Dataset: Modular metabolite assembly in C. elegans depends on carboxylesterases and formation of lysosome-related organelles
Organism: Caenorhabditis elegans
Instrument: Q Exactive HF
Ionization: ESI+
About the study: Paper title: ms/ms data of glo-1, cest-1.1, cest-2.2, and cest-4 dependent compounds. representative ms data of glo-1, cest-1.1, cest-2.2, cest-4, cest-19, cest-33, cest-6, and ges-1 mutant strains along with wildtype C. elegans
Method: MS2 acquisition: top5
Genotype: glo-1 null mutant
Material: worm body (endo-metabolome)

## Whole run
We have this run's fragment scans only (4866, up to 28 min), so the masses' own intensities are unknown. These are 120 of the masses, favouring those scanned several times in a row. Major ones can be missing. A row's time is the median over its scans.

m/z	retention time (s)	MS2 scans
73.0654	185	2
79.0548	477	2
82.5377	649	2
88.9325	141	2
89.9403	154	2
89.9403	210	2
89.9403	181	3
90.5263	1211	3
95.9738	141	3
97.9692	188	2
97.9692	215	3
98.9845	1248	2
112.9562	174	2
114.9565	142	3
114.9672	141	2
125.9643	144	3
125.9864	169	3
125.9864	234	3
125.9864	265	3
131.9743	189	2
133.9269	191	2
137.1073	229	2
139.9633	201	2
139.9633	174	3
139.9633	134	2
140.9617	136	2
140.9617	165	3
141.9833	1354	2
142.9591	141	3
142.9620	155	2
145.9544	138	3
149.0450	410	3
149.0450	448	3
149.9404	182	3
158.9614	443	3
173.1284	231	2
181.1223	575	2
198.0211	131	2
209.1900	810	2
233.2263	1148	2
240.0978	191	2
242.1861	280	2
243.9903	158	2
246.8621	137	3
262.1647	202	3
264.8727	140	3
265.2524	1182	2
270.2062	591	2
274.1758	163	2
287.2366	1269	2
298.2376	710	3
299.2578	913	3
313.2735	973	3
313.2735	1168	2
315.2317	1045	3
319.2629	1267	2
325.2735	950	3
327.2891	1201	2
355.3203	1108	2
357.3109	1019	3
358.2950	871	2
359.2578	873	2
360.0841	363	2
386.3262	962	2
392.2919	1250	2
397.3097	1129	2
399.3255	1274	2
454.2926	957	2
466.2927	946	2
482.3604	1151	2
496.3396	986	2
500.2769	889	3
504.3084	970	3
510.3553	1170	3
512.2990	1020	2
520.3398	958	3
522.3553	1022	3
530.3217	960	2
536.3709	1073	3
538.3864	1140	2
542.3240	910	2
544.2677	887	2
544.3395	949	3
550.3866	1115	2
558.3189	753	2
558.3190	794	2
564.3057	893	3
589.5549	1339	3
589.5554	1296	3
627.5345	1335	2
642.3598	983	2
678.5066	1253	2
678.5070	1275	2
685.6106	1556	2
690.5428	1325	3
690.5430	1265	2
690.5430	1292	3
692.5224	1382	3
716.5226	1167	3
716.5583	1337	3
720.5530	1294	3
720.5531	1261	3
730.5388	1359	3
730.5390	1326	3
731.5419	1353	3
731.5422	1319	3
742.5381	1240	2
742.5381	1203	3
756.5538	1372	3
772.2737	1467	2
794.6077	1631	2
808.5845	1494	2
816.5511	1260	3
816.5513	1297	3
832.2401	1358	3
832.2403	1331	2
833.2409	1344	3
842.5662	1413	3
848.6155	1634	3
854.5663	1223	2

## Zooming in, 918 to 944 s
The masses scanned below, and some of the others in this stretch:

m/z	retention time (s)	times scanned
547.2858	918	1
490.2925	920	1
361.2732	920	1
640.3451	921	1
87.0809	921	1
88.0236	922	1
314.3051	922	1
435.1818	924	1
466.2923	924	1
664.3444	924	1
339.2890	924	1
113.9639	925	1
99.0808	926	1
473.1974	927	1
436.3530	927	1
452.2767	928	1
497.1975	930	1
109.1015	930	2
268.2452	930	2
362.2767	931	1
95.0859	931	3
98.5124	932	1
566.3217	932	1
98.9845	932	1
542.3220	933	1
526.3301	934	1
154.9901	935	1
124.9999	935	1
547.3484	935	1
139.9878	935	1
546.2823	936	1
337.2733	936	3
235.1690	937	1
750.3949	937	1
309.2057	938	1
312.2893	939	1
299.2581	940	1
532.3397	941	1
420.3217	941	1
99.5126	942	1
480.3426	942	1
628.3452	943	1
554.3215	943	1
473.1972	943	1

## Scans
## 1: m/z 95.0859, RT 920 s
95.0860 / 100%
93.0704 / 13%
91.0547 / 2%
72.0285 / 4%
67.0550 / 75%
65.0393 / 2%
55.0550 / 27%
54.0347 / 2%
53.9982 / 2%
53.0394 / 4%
Ion formula C7H11+; adduct and structure open. May be an in-source fragment. (p = 1.00).
Annotated peaks:
  m/z 53.0394 C4H5+
  m/z 55.0550 C4H7+
  m/z 67.0550 C5H7+
  m/z 95.0860 precursor

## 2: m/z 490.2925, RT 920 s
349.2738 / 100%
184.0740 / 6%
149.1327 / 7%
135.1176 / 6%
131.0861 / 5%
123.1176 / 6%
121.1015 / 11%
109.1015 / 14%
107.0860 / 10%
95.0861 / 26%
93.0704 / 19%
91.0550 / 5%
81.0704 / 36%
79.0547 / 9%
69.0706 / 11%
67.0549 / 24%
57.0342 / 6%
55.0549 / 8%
The ion is best explained as C24H45NO7P+.
Annotated peaks:
  m/z 55.0549 C4H7+
  m/z 57.0342 C3H5O+
  m/z 67.0549 C5H7+
  m/z 69.0706 C5H9+
  m/z 79.0547 C6H7+
  m/z 81.0704 C6H9+
  m/z 91.0550 C7H7+
  m/z 93.0704 C7H9+
  m/z 95.0861 C7H11+
  m/z 107.0860 C8H11+
  m/z 109.1015 C8H13+
  m/z 121.1015 C9H13+
  m/z 123.1176 C9H15+
  m/z 131.0861 C10H11+
  m/z 135.1176 C10H15+
  m/z 149.1327 C11H17+
  m/z 184.0740 C5H15NO4P+

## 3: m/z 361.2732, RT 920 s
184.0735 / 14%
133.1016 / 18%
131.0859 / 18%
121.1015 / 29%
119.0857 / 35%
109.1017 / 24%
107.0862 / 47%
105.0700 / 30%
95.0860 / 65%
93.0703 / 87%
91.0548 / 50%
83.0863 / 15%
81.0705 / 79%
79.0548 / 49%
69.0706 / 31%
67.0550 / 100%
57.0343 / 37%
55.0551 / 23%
Ion formula C23H37O3+; adduct and structure open. (p = 1.00).
Annotated peaks:
  m/z 55.0551 C4H7+
  m/z 57.0343 C3H5O+
  m/z 67.0550 C5H7+
  m/z 69.0706 C5H9+
  m/z 79.0548 C6H7+
  m/z 81.0705 C6H9+
  m/z 83.0863 C6H11+
  m/z 91.0548 C7H7+
  m/z 93.0703 C7H9+
  m/z 95.0860 C7H11+
  m/z 105.0700 C8H9+
  m/z 107.0862 C8H11+
  m/z 109.1017 C8H13+
  m/z 119.0857 C9H11+
  m/z 121.1015 C9H13+
  m/z 131.0859 C10H11+
  m/z 133.1016 C10H13+

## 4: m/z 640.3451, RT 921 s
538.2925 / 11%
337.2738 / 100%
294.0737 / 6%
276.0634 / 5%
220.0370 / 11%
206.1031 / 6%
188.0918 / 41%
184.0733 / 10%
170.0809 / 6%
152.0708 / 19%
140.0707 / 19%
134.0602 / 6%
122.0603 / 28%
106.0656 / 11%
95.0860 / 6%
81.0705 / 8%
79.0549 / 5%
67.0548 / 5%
Likely formula C29H54NO12P ([M+H]+, ion C29H55NO12P+). (p = 0.91).
Chance of each structure for C29H54NO12P [M+H]+:
  CCCCCC=CCC=CCCCCCCCC(=O)OCC(O)COP(=O)(O)OCCNCC1(O)OCC(O)C(O)C1O (0.39)
  CCCCCC=CCC=CCCCCCCCC(=O)OC(CO)COP(=O)(O)OCCNCC1(O)OCC(O)C(O)C1O (0.27)
  Hexosyl LPE 18:2, CCCCCC=CCC=CCCCCCCCC(=O)OC(CO)COP(=O)(O)OCCNC1OC(CO)C(O)C(O)C1O (0.06)
  none of these (0.28)
Annotated peaks:
  m/z 67.0548 C5H7+
  m/z 79.0549 C6H7+
  m/z 81.0705 C6H9+
  m/z 95.0860 C7H11+
  m/z 106.0656 C7H8N+
  m/z 122.0603 C7H8NO+
  m/z 134.0602 C8H8NO+
  m/z 140.0707 C7H10NO2+
  m/z 152.0708 C8H10NO2+
  m/z 184.0733 C5H15NO4P+
  m/z 188.0918 C8H14NO4+
  m/z 206.1031 C8H16NO5+
  m/z 220.0370 C7H11NO5P+
  m/z 276.0634 C10H15NO6P+

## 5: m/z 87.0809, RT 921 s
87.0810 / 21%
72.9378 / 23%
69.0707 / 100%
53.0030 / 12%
Ion formula C5H11O+; adduct and structure open. (p = 0.92).
Chance of each structure for C5H10O [M+H]+:
  Cyclopentanol, OC1CCCC1 (0.18)
  2-methyl-3-buten-2-ol, C=CC(C)(C)O (0.05)
  2-Methyltetrahydrofuran, CC1CCCO1 (0.05)
  3-Methyl-3-buten-2-ol, (R)-, C=C(C)C(C)O (0.03)
  none of these (0.69)
Annotated peaks:
  m/z 69.0707 C5H9+
  m/z 87.0810 precursor

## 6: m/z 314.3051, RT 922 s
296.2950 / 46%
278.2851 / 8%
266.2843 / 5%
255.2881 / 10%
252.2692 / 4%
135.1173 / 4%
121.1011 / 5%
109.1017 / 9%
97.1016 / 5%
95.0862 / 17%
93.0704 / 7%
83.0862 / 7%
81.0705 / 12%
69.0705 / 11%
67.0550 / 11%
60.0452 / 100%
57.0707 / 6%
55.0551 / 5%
Ion formula C19H40NO2+; adduct and structure open. (p = 0.98). Likely class: Organooxygen compounds.
Annotated peaks:
  m/z 55.0551 C4H7+
  m/z 57.0707 C4H9+
  m/z 60.0452 C2H6NO+
  m/z 67.0550 C5H7+
  m/z 69.0705 C5H9+
  m/z 81.0705 C6H9+
  m/z 83.0862 C6H11+
  m/z 93.0704 C7H9+
  m/z 95.0862 C7H11+
  m/z 97.1016 C7H13+
  m/z 109.1017 C8H13+
  m/z 121.1011 C9H13+
  m/z 135.1173 C10H15+
  m/z 278.2851 C19H36N+

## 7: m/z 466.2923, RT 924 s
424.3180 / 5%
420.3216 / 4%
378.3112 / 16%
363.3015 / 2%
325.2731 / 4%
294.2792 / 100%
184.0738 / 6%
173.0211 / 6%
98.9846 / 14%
Ion formula C22H45NO7P+; adduct and structure open.

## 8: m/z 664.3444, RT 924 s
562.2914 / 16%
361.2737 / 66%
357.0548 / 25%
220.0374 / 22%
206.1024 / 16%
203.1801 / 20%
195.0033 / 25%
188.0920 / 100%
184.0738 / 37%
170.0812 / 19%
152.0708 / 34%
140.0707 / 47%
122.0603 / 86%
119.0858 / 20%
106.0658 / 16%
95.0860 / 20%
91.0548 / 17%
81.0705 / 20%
Likely formula C31H54NO12P ([M+H]+, ion C31H55NO12P+). (p = 0.91).
Chance of each structure for C31H54NO12P [M+H]+:
  CCCCCC=CCC=CCC=CCC=CCCCC(=O)OC(CO)COP(=O)(O)OCCNCC1(O)OCC(O)C(O)C1O (in silico) (0.14)
  CCCCCC=CCC=CCC=CCC=CCCCC(=O)OCC(O)COP(=O)(O)OCCNCC1(O)OCC(O)C(O)C1O (in silico) (0.08)
  none of these (0.78)
Annotated peaks:
  m/z 81.0705 C6H9+
  m/z 91.0548 C7H7+
  m/z 95.0860 C7H11+
  m/z 106.0658 C7H8N+
  m/z 119.0858 C9H11+
  m/z 122.0603 C7H8NO+
  m/z 140.0707 C7H10NO2+
  m/z 152.0708 C8H10NO2+
  m/z 170.0812 C8H12NO3+
  m/z 184.0738 C5H15NO4P+
  m/z 188.0920 C8H14NO4+
  m/z 203.1801 C15H23+
  m/z 206.1024 C8H16NO5+
  m/z 220.0374 C7H11NO5P+
  m/z 357.0548 C18H14O6P+
  m/z 562.2914 C27H47O10P+•

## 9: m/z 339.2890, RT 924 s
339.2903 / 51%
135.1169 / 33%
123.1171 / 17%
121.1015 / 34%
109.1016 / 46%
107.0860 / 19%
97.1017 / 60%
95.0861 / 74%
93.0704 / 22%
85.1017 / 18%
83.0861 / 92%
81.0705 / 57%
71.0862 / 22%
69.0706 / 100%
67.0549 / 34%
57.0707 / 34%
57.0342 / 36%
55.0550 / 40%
Ion formula C21H39O3+; adduct and structure open. (p = 1.00). Likely class: Glycerolipids.
Annotated peaks:
  m/z 55.0550 C4H7+
  m/z 57.0342 C3H5O+
  m/z 57.0707 C4H9+
  m/z 67.0549 C5H7+
  m/z 69.0706 C5H9+
  m/z 71.0862 C5H11+
  m/z 81.0705 C6H9+
  m/z 83.0861 C6H11+
  m/z 85.1017 C6H13+
  m/z 93.0704 C7H9+
  m/z 95.0861 C7H11+
  m/z 97.1017 C7H13+
  m/z 107.0860 C8H11+
  m/z 109.1016 C8H13+
  m/z 121.1015 C9H13+
  m/z 123.1171 C9H15+
  m/z 135.1169 C10H15+
  m/z 339.2903 precursor

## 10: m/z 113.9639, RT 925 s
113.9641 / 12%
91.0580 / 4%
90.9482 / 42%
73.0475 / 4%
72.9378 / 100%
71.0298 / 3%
Probably not a sample metabolite as such: iron adduct ion, FeC2H4NO+. (p = 0.97)

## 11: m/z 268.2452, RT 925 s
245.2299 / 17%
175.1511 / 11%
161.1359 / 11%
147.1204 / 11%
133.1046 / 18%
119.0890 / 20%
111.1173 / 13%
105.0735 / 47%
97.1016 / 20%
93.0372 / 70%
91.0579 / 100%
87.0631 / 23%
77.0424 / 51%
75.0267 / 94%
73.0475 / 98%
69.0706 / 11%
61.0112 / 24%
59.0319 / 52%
Formula: undetermined. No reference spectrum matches.

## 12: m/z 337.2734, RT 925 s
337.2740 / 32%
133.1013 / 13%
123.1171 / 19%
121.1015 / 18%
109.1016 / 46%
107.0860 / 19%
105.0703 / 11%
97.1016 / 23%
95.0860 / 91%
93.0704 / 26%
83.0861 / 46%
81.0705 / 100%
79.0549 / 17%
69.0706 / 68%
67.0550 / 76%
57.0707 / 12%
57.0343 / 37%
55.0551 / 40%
Ion formula C21H37O3+; adduct and structure open. May be an in-source fragment. (p = 1.00).
Annotated peaks:
  m/z 55.0551 C4H7+
  m/z 57.0343 C3H5O+
  m/z 57.0707 C4H9+
  m/z 67.0550 C5H7+
  m/z 69.0706 C5H9+
  m/z 79.0549 C6H7+
  m/z 81.0705 C6H9+
  m/z 83.0861 C6H11+
  m/z 93.0704 C7H9+
  m/z 95.0860 C7H11+
  m/z 97.1016 C7H13+
  m/z 105.0703 C8H9+
  m/z 107.0860 C8H11+
  m/z 109.1016 C8H13+
  m/z 121.1015 C9H13+
  m/z 123.1171 C9H15+
  m/z 133.1013 C10H13+
  m/z 337.2740 precursor

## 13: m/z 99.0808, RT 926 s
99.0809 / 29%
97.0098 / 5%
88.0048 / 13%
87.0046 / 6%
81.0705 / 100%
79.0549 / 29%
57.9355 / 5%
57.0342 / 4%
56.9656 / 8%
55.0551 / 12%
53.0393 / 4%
Likely formula C6H10O ([M+H]+, ion C6H11O+). (p = 0.79).
Chance of each structure for C6H10O [M+H]+:
  Cyclohexanone, O=C1CCCCC1 (0.10)
  none of these (0.90)
Annotated peaks:
  m/z 55.0551 C4H7+
  m/z 57.0342 C3H5O+
  m/z 81.0705 C6H9+
  m/z 99.0809 precursor

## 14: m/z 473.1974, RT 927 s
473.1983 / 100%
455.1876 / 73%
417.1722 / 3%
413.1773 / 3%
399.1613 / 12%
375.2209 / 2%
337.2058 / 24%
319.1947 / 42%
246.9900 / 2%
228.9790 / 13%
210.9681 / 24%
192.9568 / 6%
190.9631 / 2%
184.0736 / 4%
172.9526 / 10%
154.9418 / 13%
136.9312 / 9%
Tentative formulas, best first: C24H34NaO6S+ 0.08. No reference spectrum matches.

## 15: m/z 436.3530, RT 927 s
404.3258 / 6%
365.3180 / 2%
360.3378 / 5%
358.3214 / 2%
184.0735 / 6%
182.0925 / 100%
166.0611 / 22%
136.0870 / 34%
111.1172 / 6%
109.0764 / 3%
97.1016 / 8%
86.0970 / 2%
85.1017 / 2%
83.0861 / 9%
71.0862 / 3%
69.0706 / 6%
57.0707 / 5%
By mass alone: 136.0870 C7H10N3+, 111.1172 C8H15+, 97.1016 C7H13+, 83.0861 C6H11+, 69.0706 C5H9+. Formula: undetermined. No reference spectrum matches.

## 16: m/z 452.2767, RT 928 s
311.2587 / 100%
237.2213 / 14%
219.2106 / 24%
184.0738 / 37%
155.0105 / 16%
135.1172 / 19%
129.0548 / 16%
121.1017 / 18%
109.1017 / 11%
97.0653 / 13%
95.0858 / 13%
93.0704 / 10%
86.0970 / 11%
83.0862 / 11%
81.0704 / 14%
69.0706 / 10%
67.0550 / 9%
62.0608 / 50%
Ion formula C21H43NO7P+; adduct and structure open. (p = 1.00). Likely class: Glycerophospholipids.
Annotated peaks:
  m/z 62.0608 C2H8NO+
  m/z 67.0550 C5H7+
  m/z 69.0706 C5H9+
  m/z 81.0704 C6H9+
  m/z 83.0862 C6H11+
  m/z 86.0970 C5H12N+
  m/z 93.0704 C7H9+
  m/z 95.0858 C7H11+
  m/z 97.0653 C6H9O+
  m/z 109.1017 C8H13+
  m/z 121.1017 C9H13+
  m/z 129.0548 C6H9O3+
  m/z 135.1172 C10H15+
  m/z 155.0105 C3H8O5P+
  m/z 184.0738 C5H15NO4P+
  m/z 311.2587 C19H35O3+

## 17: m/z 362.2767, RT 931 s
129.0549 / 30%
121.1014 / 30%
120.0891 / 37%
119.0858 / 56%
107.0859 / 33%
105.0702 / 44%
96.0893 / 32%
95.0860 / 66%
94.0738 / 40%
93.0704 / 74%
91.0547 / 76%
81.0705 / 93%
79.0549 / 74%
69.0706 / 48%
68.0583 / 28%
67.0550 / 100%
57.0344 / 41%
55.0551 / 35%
By mass alone: 129.0549 C6H9O3+, 121.1014 C9H13+, 119.0858 C9H11+, 107.0859 C8H11+, 105.0702 C8H9+, 95.0860 C7H11+, 93.0704 C7H9+, 91.0547 C7H7+, 81.0705 C6H9+, 79.0549 C6H7+, 69.0706 C5H9+, 67.0550 C5H7+. Formula: undetermined. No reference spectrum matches.

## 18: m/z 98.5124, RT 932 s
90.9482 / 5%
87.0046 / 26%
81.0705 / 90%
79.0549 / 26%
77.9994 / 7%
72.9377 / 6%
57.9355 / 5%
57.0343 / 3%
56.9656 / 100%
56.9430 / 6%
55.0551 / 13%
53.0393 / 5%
Formula: undetermined. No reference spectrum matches.

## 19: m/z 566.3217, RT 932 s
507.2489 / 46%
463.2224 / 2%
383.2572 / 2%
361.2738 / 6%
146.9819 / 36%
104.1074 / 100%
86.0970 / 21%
Tentatively the lipid LPC 20:4 (C28H50NO7P, [M+Na]+). (p = 0.54).
Annotated peaks:
  m/z 86.0970 C5H12N+
  m/z 104.1074 C5H14NO+
  m/z 146.9819 C2H5NaO4P+
  m/z 361.2738 C21H38NaO3+
  m/z 507.2489 C25H41NaO7P+

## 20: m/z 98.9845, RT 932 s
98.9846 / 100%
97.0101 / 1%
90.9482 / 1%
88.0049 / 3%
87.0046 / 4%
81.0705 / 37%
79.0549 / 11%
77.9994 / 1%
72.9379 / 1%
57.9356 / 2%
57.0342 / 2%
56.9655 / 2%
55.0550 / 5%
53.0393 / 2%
Best ion formula, uncertain: H4O4P+. May be an in-source fragment.

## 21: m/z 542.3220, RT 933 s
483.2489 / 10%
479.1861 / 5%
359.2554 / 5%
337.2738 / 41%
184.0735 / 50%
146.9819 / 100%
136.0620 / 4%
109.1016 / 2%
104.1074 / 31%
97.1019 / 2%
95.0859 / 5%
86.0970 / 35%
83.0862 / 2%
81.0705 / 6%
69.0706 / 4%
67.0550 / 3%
Likely formula C26H50NO7P ([M+Na]+, ion C26H50NNaO7P+). (p = 0.96). Likely class: Glycerophospholipids.
Annotated peaks:
  m/z 81.0705 C6H9+
  m/z 86.0970 C5H12N+
  m/z 95.0859 C7H11+
  m/z 104.1074 C5H14NO+
  m/z 146.9819 C2H5NaO4P+
  m/z 337.2738 C19H38NaO3+
  m/z 483.2489 C23H41NaO7P+

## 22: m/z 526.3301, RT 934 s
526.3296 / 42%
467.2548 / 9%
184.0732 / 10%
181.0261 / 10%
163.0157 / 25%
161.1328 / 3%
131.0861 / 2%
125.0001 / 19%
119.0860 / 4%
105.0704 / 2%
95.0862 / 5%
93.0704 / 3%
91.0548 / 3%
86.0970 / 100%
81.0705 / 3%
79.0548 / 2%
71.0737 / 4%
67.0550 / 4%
By mass alone: 86.0970 C5H12N+. Tentative formulas, best first: C28H49NO6P+ 0.13. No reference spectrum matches.

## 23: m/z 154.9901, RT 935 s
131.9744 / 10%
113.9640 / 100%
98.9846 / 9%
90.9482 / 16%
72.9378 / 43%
Likely inorganic or metal-containing ion. (p = 0.80)

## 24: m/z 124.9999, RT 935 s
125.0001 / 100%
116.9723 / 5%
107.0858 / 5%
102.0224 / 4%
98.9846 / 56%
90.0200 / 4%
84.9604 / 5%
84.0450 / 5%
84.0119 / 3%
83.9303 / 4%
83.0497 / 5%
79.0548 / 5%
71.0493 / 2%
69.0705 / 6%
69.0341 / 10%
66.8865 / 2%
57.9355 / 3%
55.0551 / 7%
Ion formula C2H6O4P+; adduct and structure open. May be an in-source fragment. (p = 0.91).
Annotated peaks:
  m/z 98.9846 H4O4P+
  m/z 125.0001 precursor

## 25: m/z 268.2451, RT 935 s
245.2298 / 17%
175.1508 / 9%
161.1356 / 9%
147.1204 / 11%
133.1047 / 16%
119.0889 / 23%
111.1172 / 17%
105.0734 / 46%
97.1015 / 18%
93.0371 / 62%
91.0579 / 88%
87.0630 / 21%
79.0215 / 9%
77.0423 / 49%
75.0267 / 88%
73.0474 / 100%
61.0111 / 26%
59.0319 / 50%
Formula: undetermined. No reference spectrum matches.

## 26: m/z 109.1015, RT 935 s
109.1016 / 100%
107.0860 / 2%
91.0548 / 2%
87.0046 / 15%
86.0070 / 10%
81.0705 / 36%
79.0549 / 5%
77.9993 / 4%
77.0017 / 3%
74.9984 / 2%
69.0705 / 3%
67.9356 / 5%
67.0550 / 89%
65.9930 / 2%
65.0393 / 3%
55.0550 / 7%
Ion formula C8H13+; adduct and structure open. May be an in-source fragment. (p = 1.00).
Annotated peaks:
  m/z 55.0550 C4H7+
  m/z 67.0550 C5H7+
  m/z 79.0549 C6H7+
  m/z 81.0705 C6H9+
  m/z 109.1016 precursor

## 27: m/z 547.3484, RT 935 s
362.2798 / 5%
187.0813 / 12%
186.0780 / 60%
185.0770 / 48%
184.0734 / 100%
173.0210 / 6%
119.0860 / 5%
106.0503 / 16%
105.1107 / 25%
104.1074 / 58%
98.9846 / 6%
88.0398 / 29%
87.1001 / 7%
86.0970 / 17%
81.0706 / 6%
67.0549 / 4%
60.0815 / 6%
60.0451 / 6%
By mass alone: 119.0860 C9H11+, 106.0503 C3H8NO3+, 104.1074 C5H14NO+, 88.0398 C3H6NO2+, 86.0970 C5H12N+, 81.0706 C6H9+, 60.0815 C3H10N+, 60.0451 C2H6NO+. Formula: undetermined. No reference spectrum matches.

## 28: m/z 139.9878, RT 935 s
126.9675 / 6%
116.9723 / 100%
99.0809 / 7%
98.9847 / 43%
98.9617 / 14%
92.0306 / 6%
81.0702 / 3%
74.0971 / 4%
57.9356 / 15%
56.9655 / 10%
Likely inorganic or metal-containing ion. (p = 0.80)

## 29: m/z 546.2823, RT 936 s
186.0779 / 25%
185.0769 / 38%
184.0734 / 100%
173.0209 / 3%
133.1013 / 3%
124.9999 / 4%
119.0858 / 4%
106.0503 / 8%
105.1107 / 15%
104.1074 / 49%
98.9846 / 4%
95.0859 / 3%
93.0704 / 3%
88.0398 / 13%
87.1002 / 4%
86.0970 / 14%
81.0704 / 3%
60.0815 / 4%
Tentatively the lipid LPS 20:4 (C26H44NO9P, [M+H]+). (p = 0.54).
Annotated peaks:
  m/z 60.0815 C3H10N+
  m/z 86.0970 C5H12N+
  m/z 88.0398 C3H6NO2+
  m/z 104.1074 C5H14NO+
  m/z 106.0503 C3H8NO3+
  m/z 184.0734 C5H15NO4P+

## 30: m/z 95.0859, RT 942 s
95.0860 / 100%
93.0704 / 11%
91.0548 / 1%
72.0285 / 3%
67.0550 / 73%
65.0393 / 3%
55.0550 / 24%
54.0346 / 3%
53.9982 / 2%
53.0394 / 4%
Ion formula C7H11+; adduct and structure open. (p = 1.00).
Chance of each structure for C7H12O [M+H-H2O]+:
  2E,4Z-Heptadien-1-ol, CCC=CC=CCO (0.13)
  none of these (0.87)
Annotated peaks:
  m/z 53.0394 C4H5+
  m/z 55.0550 C4H7+
  m/z 65.0393 C5H5+
  m/z 67.0550 C5H7+
  m/z 95.0860 precursor

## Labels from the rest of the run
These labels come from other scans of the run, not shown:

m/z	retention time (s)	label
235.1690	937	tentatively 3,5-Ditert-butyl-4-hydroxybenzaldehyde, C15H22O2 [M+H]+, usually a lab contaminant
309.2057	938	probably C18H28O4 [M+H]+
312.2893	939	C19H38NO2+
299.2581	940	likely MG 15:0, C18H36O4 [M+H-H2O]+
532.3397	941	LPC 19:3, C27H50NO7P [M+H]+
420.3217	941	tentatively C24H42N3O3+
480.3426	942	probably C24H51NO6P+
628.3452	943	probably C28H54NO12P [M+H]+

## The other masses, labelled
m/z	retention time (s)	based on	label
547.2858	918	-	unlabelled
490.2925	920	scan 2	C24H45NO7P+
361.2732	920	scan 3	C23H37O3+
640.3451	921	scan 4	probably C29H54NO12P [M+H]+
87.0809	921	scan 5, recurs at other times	C5H11O+ (perhaps background, or a peak's tail)
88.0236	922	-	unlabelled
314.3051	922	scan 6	C19H40NO2+
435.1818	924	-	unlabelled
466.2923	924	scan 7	probably C22H45NO7P+
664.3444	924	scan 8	probably C31H54NO12P [M+H]+
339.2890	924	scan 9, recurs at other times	C21H39O3+ (perhaps background, or a peak's tail)
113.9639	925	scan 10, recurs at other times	probably an iron adduct ion (perhaps background, or a peak's tail)
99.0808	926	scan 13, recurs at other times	probably C6H10O [M+H]+ (perhaps background, or a peak's tail)
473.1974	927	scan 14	unlabelled
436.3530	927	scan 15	unlabelled
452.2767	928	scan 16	C21H43NO7P+
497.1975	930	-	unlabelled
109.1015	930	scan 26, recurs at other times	C8H13+ (perhaps background, or a peak's tail)
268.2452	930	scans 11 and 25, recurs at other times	unlabelled (perhaps background, or a peak's tail)
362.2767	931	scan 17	unlabelled
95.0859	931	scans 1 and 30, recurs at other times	C7H11+ (perhaps background, or a peak's tail)
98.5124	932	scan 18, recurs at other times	unlabelled (perhaps background, or a peak's tail)
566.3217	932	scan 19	tentatively LPC 20:4, C28H50NO7P [M+Na]+
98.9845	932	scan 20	tentatively H4O4P+
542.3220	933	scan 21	probably C26H50NO7P [M+Na]+
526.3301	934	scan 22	unlabelled
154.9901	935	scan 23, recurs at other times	probably an inorganic or metal-containing ion (perhaps background, or a peak's tail)
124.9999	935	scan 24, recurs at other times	probably C2H6O4P+ (perhaps background, or a peak's tail)
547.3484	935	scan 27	unlabelled
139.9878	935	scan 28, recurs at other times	probably an inorganic or metal-containing ion (perhaps background, or a peak's tail)
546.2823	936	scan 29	tentatively LPS 20:4, C26H44NO9P [M+H]+
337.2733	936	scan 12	C21H37O3+
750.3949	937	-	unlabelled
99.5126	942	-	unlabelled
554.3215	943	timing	probably [M+Na]+ of the molecule that gives 532.3397 (LPC 19:3)
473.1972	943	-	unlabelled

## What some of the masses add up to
- At 941 s, 2 masses probably come from one molecule, LPC 19:3 (C27H50NO7P): 532.3397 [M+H]+ and 554.3215 [M+Na]+.